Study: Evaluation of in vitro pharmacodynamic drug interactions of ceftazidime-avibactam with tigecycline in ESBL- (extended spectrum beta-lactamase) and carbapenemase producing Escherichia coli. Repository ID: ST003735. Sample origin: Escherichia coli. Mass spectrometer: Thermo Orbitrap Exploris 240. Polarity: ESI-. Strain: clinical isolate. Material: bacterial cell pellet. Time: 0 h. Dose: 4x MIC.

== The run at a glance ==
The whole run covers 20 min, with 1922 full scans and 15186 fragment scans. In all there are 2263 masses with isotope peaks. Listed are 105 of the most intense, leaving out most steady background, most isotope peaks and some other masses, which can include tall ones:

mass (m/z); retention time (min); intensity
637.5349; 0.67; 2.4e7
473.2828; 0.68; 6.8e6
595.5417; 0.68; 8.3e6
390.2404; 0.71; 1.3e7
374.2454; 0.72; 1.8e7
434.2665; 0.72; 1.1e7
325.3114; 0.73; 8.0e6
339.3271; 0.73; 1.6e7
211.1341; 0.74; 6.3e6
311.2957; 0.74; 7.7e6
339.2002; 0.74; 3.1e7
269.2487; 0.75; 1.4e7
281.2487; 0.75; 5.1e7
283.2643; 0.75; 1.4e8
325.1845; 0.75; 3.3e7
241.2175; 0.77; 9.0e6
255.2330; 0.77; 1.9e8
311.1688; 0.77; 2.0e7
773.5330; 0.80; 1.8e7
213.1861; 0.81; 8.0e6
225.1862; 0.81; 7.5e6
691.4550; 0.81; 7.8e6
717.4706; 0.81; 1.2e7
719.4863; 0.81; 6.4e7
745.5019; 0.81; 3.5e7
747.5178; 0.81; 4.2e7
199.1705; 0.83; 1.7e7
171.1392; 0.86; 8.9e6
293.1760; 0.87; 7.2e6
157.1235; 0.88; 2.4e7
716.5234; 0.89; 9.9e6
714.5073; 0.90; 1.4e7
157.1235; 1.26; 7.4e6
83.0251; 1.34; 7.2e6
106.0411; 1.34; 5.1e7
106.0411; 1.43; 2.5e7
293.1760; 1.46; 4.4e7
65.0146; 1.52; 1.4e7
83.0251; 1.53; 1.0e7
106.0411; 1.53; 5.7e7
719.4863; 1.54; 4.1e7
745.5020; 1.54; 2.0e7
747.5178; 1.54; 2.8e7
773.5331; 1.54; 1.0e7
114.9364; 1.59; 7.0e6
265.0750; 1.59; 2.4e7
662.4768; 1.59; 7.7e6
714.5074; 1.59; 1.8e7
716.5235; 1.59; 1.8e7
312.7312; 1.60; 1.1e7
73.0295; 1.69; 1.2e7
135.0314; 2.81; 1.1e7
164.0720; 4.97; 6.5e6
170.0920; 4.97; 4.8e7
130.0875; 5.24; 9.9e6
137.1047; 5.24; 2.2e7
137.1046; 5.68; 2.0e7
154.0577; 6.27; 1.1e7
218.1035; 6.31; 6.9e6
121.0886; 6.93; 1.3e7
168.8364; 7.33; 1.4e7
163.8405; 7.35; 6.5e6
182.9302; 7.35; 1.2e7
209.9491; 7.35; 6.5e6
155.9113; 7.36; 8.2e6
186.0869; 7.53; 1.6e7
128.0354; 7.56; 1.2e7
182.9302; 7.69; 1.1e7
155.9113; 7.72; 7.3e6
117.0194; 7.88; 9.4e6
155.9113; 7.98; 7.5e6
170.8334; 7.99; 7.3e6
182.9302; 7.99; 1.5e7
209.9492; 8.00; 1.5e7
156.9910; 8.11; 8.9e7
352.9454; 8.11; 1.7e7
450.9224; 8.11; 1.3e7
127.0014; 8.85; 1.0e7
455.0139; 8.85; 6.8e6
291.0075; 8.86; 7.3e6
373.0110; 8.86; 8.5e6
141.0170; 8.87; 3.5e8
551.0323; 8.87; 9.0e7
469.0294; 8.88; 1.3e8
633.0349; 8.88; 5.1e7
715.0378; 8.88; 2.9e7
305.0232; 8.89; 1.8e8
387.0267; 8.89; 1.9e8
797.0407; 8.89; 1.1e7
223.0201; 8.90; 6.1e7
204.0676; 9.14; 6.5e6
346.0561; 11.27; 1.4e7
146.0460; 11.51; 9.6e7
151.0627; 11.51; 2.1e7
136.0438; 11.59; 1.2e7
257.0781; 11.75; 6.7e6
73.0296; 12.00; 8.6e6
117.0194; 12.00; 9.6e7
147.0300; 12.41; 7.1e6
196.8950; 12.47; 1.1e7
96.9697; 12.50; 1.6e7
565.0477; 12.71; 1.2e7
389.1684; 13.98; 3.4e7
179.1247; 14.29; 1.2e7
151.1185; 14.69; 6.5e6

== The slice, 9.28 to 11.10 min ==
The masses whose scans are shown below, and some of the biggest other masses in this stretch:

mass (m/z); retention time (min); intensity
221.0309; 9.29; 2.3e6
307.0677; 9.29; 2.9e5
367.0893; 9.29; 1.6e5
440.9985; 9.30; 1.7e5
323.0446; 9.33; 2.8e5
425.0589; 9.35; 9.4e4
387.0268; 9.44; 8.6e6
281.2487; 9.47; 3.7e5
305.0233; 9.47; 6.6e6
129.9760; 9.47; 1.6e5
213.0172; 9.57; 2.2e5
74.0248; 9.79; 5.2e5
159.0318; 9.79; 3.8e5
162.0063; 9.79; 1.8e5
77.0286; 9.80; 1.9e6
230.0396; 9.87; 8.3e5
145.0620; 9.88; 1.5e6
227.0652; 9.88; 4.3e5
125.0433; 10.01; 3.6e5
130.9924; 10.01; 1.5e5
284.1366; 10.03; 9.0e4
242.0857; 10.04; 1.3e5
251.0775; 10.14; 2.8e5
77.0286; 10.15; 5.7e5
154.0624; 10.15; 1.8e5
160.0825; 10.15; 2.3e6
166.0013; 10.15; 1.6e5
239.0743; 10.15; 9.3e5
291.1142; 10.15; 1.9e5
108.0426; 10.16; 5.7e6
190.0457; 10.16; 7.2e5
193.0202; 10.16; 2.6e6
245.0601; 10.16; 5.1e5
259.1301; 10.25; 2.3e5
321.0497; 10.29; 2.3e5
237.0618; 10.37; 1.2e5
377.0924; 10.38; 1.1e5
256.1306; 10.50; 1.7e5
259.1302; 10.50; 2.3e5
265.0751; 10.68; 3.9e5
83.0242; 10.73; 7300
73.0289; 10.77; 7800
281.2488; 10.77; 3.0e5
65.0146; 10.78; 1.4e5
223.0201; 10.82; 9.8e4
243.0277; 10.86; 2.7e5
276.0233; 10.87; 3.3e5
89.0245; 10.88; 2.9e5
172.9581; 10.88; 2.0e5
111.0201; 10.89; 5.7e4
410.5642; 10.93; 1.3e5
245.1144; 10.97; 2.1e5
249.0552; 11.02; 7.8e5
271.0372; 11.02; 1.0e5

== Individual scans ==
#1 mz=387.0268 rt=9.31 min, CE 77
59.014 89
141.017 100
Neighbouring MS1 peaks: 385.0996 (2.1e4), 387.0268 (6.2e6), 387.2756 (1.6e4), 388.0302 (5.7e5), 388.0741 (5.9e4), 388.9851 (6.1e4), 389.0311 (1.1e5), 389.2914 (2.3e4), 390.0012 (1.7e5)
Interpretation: Probably not a sample metabolite as such: salt cluster ion, C10H15O10Na4-. Estimated probability 0.95.

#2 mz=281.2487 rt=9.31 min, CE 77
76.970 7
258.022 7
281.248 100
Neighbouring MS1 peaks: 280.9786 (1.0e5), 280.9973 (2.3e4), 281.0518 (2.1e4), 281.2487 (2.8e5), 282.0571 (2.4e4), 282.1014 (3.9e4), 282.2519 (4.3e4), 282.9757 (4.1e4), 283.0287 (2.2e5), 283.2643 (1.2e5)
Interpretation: Composition C18H33O2-; not identified further. This scan alone may not settle the call.

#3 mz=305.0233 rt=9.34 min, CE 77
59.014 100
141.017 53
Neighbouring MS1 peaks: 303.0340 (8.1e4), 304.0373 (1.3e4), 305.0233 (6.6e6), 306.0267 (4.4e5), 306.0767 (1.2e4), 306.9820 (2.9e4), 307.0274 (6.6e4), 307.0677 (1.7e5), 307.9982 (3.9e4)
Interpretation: Probably not a sample metabolite as such: salt cluster ion, C8H12O8Na3-. Estimated probability 0.97.

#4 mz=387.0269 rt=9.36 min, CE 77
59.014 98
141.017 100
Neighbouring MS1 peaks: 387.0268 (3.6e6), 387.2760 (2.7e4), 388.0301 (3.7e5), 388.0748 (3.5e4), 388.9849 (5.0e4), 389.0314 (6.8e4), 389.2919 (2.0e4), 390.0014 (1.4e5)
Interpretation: Probably not a sample metabolite as such: salt cluster ion, C10H15O10Na4-. Estimated probability 0.95.

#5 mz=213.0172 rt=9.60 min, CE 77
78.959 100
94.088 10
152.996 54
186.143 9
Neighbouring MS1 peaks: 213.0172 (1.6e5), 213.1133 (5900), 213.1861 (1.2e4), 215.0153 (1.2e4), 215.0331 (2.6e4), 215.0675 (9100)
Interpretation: Composition C5H10O7P-; not identified further. Estimated probability 0.99.
Peak assignments: 78.959 O3P- | 152.996 C3H6O5P- (C2H4O2 lost)

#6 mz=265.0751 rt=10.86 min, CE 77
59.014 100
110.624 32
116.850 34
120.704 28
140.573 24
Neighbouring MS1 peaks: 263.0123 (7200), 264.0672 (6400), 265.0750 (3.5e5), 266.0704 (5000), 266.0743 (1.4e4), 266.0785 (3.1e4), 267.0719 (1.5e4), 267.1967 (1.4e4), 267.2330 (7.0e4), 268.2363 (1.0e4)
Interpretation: Ion formula probably C10H17O6S-. This scan alone may not settle the call. Some main peaks are unassigned, so the spectrum may be mixed.

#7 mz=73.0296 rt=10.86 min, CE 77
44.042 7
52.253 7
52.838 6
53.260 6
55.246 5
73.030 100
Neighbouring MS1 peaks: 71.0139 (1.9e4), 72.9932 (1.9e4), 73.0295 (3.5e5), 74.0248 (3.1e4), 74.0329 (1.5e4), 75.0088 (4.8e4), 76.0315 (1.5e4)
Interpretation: Composition C3H5O2-; not identified further. This scan alone may not settle the call.

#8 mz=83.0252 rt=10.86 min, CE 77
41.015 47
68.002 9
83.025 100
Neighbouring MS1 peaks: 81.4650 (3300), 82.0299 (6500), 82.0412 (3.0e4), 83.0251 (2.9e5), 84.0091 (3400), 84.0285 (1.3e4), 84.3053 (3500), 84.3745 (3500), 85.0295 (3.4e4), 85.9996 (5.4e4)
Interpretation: C3H3N2O-; most likely C3H4N2O as [M-H]-. No structure assigned. Estimated probability 0.99.
Ranked candidates for C3H4N2O [M-H]-: N-cyanoacetamide, CC(=O)NC#N 0.39 | none of these 0.61
Peak assignments: 68.002 C2N2O-• | 83.025 C3H3N2O- (precursor)

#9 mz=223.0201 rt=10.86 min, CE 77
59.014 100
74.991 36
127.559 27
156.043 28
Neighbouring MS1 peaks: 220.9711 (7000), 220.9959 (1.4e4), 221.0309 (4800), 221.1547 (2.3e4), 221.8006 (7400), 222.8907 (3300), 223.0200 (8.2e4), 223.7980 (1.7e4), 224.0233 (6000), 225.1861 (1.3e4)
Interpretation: Probably not a sample metabolite as such: salt cluster ion, C6H9O6Na2-. This scan alone may not settle the call. Estimated probability 0.95.

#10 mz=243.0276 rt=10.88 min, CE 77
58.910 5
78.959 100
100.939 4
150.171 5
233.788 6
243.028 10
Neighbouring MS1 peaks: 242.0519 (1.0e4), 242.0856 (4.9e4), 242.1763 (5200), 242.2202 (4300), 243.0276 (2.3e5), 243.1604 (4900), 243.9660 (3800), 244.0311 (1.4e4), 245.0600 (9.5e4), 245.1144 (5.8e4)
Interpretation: C6H12O8P-; most likely C6H13O8P as [M-H]-. No structure assigned. Estimated probability 0.87.
Ranked candidates for C6H13O8P [M-H]-: beta-fucose 1-phosphate, CC1OC(OP(=O)(O)O)C(O)C(O)C1O 0.28 | CC1(O)OC(OP(=O)(O)O)C(O)CC1O 0.03 | none of these 0.69
Peak assignments: 78.959 O3P- | 243.028 C6H12O8P- (precursor)

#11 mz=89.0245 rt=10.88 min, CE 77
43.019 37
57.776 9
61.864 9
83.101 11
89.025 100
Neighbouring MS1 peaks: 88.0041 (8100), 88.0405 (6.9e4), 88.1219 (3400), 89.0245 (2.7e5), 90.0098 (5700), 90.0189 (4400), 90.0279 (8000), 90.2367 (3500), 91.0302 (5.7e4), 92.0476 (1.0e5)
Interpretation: Composition C3H5O3-; not identified further. This scan alone may not settle the call. Estimated probability 0.98.
Peak assignments: 43.019 C2H3O- (CH2O2 lost) | 89.025 C3H5O3- (precursor)

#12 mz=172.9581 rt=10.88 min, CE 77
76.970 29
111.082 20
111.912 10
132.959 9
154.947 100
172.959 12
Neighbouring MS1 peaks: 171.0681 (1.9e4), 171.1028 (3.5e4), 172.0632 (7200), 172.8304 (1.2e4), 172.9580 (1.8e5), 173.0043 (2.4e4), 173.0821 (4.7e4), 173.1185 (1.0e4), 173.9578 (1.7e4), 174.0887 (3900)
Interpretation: Ion formula probably C2H5O5S2-. This scan alone may not settle the call. Estimated probability 0.70.
Peak assignments: 76.970 CHO2S- (CH4O3S lost) | 154.947 C2H3O4S2- (H2O lost) | 172.959 C2H5O5S2- (precursor)

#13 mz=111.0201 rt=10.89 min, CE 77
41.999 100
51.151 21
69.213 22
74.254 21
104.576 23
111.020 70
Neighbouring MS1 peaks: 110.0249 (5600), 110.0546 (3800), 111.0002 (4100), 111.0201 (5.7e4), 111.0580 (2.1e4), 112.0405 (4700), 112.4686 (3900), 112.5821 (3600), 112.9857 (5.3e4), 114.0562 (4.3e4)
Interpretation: Composition C4H3N2O2-; not identified further. This scan alone may not settle the call. Estimated probability 0.98.
Peak assignments: 41.999 CNO- (C3H3NO lost) | 111.020 C4H3N2O2- (precursor)

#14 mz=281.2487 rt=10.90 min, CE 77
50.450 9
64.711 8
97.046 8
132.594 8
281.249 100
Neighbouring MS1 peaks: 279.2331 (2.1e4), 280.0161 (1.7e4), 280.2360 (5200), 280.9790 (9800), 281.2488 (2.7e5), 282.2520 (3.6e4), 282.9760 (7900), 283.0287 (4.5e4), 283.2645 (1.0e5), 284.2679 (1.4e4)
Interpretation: Composition C18H33O2-; not identified further. This scan alone may not settle the call.

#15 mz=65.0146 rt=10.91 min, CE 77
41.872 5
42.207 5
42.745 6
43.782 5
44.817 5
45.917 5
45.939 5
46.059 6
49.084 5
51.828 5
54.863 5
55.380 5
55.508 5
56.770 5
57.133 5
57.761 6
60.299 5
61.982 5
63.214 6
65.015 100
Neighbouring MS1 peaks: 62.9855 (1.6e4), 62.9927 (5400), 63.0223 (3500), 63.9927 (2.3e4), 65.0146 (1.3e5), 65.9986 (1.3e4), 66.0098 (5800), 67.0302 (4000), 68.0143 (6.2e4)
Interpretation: C3HN2-; most likely C3H2N2 as [M-H]-. No structure assigned.

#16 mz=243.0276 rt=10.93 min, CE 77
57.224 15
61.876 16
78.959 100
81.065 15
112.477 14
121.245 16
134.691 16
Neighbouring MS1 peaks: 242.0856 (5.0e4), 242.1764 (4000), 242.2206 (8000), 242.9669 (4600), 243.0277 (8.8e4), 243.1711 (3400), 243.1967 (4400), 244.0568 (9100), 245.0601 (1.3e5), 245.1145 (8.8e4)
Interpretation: C6H12O8P-; most likely C6H13O8P as [M-H]-. No structure assigned. This scan alone may not settle the call. Estimated probability 0.75.
Ranked candidates for C6H13O8P [M-H]-: beta-fucose 1-phosphate, CC1OC(OP(=O)(O)O)C(O)C(O)C1O 0.16 | none of these 0.84
Peak assignments: 78.959 O3P-

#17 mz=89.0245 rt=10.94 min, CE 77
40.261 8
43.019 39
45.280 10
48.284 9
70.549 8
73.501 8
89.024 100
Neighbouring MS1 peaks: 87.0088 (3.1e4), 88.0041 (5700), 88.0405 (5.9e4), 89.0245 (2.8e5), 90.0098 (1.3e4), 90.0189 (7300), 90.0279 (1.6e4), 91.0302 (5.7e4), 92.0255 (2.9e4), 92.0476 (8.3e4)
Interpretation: Composition C3H5O3-; not identified further. This scan alone may not settle the call.

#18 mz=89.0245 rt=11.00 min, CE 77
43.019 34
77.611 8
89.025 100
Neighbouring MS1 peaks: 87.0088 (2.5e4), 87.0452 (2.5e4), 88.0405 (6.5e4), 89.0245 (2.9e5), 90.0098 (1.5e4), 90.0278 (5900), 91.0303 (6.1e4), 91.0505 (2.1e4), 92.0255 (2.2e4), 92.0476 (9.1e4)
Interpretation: Composition C3H5O3-; not identified further. This scan alone may not settle the call. Estimated probability 0.98.
Peak assignments: 43.019 C2H3O- (CH2O2 lost) | 89.025 C3H5O3- (precursor)

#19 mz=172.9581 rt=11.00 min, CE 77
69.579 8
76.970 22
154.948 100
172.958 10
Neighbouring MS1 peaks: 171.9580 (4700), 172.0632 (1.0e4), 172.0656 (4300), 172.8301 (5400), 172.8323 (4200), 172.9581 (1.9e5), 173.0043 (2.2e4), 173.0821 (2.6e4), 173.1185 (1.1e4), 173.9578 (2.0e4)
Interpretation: Ion formula probably C2H5O5S2-. This scan alone may not settle the call. Estimated probability 0.87.
Peak assignments: 76.970 CHO2S- (CH4O3S lost) | 154.948 C2H3O4S2- (H2O lost) | 172.958 C2H5O5S2- (precursor)

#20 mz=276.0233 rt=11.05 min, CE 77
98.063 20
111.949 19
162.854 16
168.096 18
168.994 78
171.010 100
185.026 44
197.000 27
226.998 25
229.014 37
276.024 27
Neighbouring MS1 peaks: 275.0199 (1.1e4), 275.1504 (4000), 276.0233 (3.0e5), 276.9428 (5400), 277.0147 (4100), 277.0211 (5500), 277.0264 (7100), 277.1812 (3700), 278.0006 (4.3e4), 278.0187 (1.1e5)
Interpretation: Ranked ion formulas (unconfirmed): C14H8ClFNO2- 0.12.

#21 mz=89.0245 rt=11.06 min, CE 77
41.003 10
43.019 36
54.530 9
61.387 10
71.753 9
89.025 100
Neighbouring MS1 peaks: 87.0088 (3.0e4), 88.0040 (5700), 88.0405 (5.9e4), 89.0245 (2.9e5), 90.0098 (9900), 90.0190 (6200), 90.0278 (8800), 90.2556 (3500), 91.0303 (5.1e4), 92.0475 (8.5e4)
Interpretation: Composition C3H5O3-; not identified further. Estimated probability 1.00.
Peak assignments: 41.003 C2HO- (CH4O2 lost) | 43.019 C2H3O- (CH2O2 lost) | 89.025 C3H5O3- (precursor)

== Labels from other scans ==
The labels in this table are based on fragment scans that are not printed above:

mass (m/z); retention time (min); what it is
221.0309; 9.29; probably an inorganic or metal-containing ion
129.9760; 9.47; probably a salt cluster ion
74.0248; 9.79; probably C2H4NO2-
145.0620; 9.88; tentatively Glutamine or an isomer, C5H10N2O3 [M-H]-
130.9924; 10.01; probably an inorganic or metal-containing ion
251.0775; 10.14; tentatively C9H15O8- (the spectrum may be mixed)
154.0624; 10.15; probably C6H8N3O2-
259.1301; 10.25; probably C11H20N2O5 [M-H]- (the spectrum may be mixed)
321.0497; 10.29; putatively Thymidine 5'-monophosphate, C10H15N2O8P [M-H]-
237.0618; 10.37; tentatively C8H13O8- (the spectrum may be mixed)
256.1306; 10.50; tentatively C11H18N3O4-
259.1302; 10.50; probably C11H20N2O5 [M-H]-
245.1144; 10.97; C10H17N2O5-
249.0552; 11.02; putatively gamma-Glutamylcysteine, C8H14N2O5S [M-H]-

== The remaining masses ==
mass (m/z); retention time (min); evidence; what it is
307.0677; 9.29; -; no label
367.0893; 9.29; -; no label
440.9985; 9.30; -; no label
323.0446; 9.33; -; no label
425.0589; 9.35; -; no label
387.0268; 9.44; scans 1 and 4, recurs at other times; probably a salt cluster ion (perhaps background, or a peak's tail)
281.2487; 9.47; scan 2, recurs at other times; probably C18H33O2- (perhaps background, or a peak's tail)
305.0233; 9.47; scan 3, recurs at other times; probably a salt cluster ion (perhaps background, or a peak's tail)
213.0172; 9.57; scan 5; C5H10O7P-
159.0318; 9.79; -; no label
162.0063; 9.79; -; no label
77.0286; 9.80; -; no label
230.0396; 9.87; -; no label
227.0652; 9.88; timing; probably [M-H+CH3COONa]- of the molecule that gives 145.0620 (tentatively Glutamine or an isomer)
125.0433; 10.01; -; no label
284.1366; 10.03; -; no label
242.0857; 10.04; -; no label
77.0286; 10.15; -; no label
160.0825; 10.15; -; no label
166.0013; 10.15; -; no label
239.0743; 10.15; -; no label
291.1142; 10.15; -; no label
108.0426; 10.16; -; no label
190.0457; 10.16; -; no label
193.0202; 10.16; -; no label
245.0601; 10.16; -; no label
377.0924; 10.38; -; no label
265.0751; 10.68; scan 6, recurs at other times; tentatively C10H17O6S- (the spectrum may be mixed) (perhaps background, or a peak's tail)
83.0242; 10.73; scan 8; probably C3H4N2O [M-H]-
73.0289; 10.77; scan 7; probably C3H5O2-
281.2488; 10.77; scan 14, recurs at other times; probably C18H33O2- (perhaps background, or a peak's tail)
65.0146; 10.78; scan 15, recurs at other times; probably C3H2N2 [M-H]- (perhaps background, or a peak's tail)
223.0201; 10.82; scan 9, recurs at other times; probably a salt cluster ion (perhaps background, or a peak's tail)
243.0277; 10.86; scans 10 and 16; probably C6H13O8P [M-H]-
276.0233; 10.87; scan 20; no label
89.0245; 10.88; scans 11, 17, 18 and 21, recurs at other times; probably C3H5O3- (perhaps background, or a peak's tail)
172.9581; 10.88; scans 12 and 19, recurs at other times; tentatively C2H5O5S2- (perhaps background, or a peak's tail)
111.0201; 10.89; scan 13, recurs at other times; probably C4H3N2O2- (perhaps background, or a peak's tail)
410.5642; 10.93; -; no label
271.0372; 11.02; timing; probably [M+Na-2H]- of the molecule that gives 249.0552 (putatively gamma-Glutamylcysteine)

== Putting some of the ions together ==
- At 9.88 min, 2 masses probably come from one molecule, tentatively Glutamine or an isomer (C5H10N2O3): 145.0620 [M-H]- and 227.0652 [M-H+CH3COONa]-.
- At 11.02 min, 2 masses probably come from one molecule, putatively gamma-Glutamylcysteine (C8H14N2O5S): 249.0552 [M-H]- and 271.0372 [M+Na-2H]-.